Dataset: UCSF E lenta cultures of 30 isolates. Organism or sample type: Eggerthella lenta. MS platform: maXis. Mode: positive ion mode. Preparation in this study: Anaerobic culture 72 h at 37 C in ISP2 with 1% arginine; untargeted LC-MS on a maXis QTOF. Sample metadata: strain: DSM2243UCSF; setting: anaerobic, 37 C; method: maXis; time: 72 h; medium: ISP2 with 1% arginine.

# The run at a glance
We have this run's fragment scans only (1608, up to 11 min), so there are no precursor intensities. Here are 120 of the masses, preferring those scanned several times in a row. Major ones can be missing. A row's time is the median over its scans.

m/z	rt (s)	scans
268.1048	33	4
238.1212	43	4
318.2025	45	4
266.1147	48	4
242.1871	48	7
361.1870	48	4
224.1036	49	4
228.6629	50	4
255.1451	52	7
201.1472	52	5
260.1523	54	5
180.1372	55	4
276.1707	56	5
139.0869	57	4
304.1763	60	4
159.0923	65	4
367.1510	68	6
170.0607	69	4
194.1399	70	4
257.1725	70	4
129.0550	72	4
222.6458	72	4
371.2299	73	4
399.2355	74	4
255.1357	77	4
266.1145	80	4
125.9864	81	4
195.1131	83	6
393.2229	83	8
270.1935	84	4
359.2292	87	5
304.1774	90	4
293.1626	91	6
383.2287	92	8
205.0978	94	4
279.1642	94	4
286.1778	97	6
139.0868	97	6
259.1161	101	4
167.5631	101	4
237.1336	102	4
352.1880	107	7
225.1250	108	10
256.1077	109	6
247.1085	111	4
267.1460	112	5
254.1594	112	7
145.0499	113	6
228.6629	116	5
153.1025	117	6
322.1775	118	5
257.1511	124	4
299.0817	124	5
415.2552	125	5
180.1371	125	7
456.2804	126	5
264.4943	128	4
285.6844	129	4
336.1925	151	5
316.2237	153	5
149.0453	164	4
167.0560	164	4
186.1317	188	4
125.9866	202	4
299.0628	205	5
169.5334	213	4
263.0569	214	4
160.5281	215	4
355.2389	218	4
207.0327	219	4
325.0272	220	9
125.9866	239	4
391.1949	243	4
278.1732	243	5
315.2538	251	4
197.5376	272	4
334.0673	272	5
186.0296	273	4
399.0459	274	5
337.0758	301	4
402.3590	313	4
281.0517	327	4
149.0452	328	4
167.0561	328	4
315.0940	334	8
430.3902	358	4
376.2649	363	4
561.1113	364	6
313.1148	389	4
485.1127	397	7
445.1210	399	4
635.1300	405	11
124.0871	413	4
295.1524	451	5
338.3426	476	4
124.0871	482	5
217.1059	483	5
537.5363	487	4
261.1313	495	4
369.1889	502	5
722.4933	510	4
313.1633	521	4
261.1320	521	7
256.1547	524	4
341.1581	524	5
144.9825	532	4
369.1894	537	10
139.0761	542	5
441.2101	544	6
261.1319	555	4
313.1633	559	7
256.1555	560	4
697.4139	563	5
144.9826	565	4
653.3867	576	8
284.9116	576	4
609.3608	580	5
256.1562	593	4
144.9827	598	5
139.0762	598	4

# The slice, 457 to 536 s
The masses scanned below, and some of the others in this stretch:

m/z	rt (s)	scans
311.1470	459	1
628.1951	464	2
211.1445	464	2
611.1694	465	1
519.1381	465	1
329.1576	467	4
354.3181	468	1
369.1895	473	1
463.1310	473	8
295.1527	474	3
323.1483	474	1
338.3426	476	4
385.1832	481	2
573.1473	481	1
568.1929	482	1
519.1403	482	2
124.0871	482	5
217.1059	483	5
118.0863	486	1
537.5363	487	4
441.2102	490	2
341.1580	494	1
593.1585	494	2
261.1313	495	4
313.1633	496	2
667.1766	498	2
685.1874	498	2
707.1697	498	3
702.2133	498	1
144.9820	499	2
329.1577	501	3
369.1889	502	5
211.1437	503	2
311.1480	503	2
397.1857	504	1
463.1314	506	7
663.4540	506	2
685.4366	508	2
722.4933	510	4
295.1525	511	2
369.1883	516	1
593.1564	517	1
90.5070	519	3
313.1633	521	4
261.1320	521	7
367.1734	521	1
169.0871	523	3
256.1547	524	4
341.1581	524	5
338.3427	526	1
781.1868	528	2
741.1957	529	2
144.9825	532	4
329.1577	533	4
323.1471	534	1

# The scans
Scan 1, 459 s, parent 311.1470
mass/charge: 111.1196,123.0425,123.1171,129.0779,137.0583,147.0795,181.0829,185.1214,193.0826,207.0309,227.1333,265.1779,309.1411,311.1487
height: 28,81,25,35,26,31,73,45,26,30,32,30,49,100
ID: Ion formula probably C14H24NaO6+. This scan alone may not settle the call.

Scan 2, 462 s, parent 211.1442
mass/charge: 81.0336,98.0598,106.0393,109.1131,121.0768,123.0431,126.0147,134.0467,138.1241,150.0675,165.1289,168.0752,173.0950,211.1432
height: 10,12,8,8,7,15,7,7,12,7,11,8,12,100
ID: Ion formula probably C11H19N2O2+.

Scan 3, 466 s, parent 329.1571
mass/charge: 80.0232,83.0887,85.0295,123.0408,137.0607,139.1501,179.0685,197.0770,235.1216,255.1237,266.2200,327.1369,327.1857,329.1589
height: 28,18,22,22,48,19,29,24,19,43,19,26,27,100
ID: Ion formula probably C14H26NaO7+. This ion alone may not settle the call.

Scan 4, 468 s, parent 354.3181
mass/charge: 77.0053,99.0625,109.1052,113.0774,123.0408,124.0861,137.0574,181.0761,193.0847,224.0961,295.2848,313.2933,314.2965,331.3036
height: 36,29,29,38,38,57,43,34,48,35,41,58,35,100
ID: Unknown.

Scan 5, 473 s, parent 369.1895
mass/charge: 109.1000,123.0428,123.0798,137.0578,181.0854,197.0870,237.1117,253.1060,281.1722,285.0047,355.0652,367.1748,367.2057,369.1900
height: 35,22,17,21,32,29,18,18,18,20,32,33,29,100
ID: Ion formula probably C19H29O7+. The call may need more than this one scan.

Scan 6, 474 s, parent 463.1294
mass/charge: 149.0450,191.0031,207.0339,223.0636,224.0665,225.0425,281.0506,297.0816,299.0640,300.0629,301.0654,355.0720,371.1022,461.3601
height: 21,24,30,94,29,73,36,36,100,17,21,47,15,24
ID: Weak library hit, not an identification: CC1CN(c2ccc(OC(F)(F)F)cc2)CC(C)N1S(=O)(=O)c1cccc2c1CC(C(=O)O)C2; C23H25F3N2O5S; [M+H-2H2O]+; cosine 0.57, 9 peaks.

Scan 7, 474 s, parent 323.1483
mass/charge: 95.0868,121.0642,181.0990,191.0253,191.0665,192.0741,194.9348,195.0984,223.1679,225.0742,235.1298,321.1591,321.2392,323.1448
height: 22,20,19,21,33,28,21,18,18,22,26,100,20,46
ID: Ion formula probably C15H24NaO6+. The call may need more than this one scan.

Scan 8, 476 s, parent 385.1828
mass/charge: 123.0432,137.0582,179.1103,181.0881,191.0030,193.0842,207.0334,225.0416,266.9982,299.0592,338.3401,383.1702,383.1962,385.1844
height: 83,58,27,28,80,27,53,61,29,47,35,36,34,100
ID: Likely siloxane background ion. This scan alone may not settle the call.

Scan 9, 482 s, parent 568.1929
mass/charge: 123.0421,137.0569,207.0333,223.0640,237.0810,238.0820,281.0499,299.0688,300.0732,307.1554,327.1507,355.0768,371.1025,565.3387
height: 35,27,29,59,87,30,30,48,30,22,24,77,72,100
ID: Likely siloxane background ion. This scan alone may not settle the call.

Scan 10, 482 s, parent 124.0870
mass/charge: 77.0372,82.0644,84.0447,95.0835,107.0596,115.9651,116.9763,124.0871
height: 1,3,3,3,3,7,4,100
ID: Ion formula probably C6H10N3+.

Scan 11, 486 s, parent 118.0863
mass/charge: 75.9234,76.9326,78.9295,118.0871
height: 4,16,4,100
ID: Ion formula probably C5H12NO2+.

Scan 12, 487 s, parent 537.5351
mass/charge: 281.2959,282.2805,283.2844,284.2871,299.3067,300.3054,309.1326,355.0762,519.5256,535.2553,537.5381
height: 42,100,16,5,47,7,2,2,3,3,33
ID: Tentatively N-[2-(hexadecanoylamino)ethyl]hexadecanamide, CCCCCCCCCCCCCCCC(=O)NCCNC(=O)CCCCCCCCCCCCCCC or a related isomer (C34H68N2O2, [M+H]+).
Peak assignments: 281.2959 = C18H37N2+ | 282.2805 = C18H36NO+ | 299.3067 = C18H39N2O+ | 537.5381 = precursor

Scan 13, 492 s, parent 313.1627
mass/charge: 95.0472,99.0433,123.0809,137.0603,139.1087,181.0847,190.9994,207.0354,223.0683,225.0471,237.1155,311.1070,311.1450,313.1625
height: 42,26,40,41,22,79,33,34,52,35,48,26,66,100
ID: Ion formula probably C14H26NaO6+. The call may need more than this one scan.

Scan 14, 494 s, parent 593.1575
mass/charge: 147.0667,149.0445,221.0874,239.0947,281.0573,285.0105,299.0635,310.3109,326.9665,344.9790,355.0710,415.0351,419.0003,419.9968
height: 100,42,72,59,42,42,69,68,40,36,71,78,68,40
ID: Likely siloxane background ion. This scan alone may not settle the call.

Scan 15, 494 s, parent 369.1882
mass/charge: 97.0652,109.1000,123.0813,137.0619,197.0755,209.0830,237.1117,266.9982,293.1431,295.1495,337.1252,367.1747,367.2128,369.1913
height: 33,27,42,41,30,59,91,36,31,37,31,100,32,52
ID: Low-mass fragments fit 123.0813 C8H11O+, 97.0652 C6H9O+.

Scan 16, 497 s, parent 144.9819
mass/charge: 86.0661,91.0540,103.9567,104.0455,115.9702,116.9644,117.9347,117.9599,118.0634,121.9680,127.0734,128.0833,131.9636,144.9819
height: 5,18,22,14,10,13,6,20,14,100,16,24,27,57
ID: Ion formula probably C2H7ClO3P+. Some main peaks are unassigned, so the spectrum may be mixed.

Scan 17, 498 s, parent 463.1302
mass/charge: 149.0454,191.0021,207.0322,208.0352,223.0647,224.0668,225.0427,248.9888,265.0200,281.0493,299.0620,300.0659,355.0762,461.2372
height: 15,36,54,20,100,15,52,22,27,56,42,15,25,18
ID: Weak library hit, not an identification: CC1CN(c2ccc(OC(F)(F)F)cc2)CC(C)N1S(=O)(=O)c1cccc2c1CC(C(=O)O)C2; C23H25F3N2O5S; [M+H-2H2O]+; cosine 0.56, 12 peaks.

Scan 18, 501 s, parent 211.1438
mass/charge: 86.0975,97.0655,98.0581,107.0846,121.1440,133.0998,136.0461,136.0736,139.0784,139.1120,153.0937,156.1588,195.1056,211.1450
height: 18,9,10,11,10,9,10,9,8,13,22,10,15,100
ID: Ion formula probably C11H19N2O2+. This scan alone may not settle the call.

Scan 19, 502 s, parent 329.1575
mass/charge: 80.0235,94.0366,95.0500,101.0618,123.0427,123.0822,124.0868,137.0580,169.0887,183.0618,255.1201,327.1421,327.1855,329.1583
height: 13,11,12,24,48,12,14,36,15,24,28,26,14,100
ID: Ion formula probably C14H26NaO7+. This ion alone may not settle the call.

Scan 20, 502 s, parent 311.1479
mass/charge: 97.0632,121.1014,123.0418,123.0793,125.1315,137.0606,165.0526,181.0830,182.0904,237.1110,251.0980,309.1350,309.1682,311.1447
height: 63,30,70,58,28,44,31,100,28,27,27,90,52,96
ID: Low-mass fragments fit 121.1014 C9H13+.

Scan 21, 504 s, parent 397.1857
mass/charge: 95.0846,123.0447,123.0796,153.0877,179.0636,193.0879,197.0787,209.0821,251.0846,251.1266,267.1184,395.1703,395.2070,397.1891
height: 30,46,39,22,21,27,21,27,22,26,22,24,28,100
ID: Losses from the precursor: C6H10O4 to 251.1266. Low-mass fragments fit 123.0447 C7H7O2+.

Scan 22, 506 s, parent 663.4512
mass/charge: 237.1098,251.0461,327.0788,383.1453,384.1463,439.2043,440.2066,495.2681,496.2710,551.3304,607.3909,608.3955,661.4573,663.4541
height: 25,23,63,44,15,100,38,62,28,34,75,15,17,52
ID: Tentatively Tris(2,4-di-tert-butylphenyl)phosphate, CC(C)(C)c1ccc(OP(=O)(Oc2ccc(C(C)(C)C)cc2C(C)(C)C)Oc2ccc(C(C)(C)C)cc2C(C)(C)C)c(C(C)(C)C)c1 or a related isomer (C42H63O4P, [M+H]+). This scan alone may not settle the call.
Peak assignments: 251.0461 = C12H12O4P+ | 327.0788 = C18H16O4P+ | 439.2043 = C26H32O4P+ | 495.2681 = C30H40O4P+ | 551.3304 = C34H48O4P+ | 607.3909 = C38H56O4P+ | 663.4541 = precursor
Chance of each structure for C42H63O4P [M+H]+: 0.28 Tris(2,4-di-tert-butylphenyl)phosphate, CC(C)(C)c1ccc(OP(=O)(Oc2ccc(C(C)(C)C)cc2C(C)(C)C)Oc2ccc(C(C)(C)C)cc2C(C)(C)C)c(C(C)(C)C)c1 | 0.72 none of these

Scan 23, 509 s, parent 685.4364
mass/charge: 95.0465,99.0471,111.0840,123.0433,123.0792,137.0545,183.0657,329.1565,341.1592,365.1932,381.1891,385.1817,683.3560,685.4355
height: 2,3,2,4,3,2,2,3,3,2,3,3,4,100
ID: Appears at about the same time as scan 22, and the two masses fit one molecule, C42H63O4P, as [M+H]+ there and [M+Na]+ here. So this ion is probably C42H63NaO4P+.

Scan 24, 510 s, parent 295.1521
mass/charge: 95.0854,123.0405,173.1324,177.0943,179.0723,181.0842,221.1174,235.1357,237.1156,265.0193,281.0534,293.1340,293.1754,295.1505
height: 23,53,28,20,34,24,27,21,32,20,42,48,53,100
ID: Ion formula probably C14H24NaO5+. The call may need more than this one scan.

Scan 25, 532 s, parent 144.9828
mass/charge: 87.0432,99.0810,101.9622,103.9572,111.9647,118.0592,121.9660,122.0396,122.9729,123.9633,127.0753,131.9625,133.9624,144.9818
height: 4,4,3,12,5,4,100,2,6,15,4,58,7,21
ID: Likely inorganic or metal-containing ion. This scan alone may not settle the call.

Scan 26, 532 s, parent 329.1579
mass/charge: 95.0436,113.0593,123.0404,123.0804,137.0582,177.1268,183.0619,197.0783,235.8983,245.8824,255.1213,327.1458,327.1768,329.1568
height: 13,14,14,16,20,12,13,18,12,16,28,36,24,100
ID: Ion formula probably C14H26NaO7+. This ion alone may not settle the call.

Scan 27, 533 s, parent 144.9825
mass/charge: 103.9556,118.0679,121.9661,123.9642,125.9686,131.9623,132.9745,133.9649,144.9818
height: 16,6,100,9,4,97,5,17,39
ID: Likely inorganic or metal-containing ion.

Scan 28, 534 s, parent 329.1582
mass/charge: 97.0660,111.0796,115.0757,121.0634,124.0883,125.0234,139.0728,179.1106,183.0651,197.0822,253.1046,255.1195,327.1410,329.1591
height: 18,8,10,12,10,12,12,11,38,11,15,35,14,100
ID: Ion formula probably C14H26NaO7+. This ion alone may not settle the call.

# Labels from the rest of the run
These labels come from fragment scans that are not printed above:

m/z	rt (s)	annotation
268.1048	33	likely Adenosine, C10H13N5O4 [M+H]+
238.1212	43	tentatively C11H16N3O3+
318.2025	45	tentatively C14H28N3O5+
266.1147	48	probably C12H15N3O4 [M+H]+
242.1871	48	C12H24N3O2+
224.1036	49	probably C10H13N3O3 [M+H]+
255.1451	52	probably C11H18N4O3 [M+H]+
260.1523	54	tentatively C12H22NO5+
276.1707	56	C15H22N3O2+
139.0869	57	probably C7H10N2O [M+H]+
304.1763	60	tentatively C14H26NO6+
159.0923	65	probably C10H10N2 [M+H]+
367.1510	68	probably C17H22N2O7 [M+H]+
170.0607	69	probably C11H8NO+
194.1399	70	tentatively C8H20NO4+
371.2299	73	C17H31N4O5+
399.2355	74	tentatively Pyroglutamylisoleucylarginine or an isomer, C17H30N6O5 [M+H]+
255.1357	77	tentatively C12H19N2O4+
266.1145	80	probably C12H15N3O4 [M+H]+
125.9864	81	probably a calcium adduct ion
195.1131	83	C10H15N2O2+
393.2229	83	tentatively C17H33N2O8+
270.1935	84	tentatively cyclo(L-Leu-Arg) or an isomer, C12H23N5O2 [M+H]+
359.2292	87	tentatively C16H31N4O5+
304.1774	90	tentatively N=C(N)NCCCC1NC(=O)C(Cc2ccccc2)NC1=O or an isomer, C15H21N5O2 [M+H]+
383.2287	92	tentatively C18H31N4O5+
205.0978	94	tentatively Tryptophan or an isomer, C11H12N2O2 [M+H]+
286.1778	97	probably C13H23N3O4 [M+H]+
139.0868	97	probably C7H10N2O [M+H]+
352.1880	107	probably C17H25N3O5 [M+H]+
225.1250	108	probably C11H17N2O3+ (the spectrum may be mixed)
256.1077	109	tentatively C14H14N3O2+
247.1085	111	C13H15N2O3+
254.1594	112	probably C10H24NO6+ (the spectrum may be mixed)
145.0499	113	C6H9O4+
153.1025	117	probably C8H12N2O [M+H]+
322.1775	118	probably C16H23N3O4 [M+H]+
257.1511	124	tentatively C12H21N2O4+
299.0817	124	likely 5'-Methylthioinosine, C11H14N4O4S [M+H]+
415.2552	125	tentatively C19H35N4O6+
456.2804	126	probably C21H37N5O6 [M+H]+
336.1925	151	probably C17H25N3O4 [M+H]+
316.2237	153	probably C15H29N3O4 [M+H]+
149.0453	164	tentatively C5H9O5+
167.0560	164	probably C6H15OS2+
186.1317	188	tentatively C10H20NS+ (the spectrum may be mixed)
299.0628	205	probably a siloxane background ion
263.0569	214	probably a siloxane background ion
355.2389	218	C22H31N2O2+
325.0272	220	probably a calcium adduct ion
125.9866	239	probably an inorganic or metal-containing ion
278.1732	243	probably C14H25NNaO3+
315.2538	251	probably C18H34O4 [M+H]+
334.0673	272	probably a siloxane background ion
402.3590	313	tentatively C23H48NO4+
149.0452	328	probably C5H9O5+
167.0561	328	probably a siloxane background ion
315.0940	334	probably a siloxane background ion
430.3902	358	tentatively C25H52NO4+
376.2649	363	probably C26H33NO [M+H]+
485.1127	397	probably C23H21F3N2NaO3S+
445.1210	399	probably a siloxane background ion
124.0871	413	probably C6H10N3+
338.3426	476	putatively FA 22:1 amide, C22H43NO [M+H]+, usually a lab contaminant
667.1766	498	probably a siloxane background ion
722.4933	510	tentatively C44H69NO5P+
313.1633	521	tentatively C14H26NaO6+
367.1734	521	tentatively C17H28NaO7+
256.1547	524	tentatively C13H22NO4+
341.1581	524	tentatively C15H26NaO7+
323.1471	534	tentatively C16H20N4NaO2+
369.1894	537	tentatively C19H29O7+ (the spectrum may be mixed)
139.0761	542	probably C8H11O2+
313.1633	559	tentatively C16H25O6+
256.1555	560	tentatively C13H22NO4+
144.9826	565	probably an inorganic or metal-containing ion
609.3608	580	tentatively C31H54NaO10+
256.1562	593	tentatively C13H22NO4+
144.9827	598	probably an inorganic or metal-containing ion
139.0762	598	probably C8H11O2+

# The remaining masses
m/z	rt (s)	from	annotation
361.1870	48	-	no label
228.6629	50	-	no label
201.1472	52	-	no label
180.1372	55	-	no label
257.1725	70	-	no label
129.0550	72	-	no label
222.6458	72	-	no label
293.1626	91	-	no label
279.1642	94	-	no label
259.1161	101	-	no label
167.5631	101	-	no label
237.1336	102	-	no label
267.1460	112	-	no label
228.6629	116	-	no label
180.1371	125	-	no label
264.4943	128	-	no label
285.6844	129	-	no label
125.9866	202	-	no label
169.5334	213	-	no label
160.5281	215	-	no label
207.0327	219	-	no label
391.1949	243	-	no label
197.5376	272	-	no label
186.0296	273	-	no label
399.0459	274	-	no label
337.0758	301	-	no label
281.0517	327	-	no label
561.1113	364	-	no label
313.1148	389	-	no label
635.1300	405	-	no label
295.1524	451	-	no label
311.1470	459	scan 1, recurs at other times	tentatively C14H24NaO6+ (perhaps background, or a peak's tail)
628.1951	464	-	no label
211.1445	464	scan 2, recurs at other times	tentatively C11H19N2O2+ (perhaps background, or a peak's tail)
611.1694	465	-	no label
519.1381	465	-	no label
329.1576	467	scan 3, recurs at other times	tentatively C14H26NaO7+ (perhaps background, or a peak's tail)
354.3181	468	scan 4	no label
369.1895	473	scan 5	tentatively C19H29O7+
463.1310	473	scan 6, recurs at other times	no label (perhaps background, or a peak's tail)
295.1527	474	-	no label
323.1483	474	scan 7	tentatively C15H24NaO6+
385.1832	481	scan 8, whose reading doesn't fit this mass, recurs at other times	no label (perhaps background, or a peak's tail)
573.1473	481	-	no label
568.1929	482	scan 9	probably a siloxane background ion
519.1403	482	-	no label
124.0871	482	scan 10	tentatively C6H10N3+
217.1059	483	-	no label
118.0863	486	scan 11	tentatively C5H12NO2+
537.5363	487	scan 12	tentatively N-[2-(hexadecanoylamino)ethyl]hexadecanamide or an isomer, C34H68N2O2 [M+H]+, usually a lab contaminant
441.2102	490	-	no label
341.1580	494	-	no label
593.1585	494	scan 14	probably a siloxane background ion
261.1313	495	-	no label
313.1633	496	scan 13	tentatively C14H26NaO6+
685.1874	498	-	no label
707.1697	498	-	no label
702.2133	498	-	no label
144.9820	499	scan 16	tentatively C2H7ClO3P+ (the spectrum may be mixed)
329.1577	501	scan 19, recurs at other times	tentatively C14H26NaO7+ (perhaps background, or a peak's tail)
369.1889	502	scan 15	no label
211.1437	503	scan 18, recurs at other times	tentatively C11H19N2O2+ (perhaps background, or a peak's tail)
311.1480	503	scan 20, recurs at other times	no label (perhaps background, or a peak's tail)
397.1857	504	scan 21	no label
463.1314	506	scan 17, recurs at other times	no label (perhaps background, or a peak's tail)
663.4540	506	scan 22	tentatively Tris(2,4-di-tert-butylphenyl)phosphate or an isomer, C42H63O4P [M+H]+, usually a lab contaminant
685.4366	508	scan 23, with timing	probably [M+Na]+ of the molecule that gives 663.4540 (tentatively Tris(2,4-di-tert-butylphenyl)phosphate or an isomer), usually a lab contaminant
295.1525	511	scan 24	tentatively C14H24NaO5+
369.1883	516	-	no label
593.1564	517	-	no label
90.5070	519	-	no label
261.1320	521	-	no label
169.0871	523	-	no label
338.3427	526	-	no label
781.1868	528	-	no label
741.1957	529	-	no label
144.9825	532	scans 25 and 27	probably an inorganic or metal-containing ion
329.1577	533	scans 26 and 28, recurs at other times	tentatively C14H26NaO7+ (perhaps background, or a peak's tail)
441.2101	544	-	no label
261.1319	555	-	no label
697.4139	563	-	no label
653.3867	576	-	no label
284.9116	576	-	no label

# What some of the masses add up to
- At 506 s, 2 masses probably come from one molecule, tentatively Tris(2,4-di-tert-butylphenyl)phosphate or an isomer (C42H63O4P), usually a lab contaminant: 663.4540 [M+H]+ and 685.4366 [M+Na]+.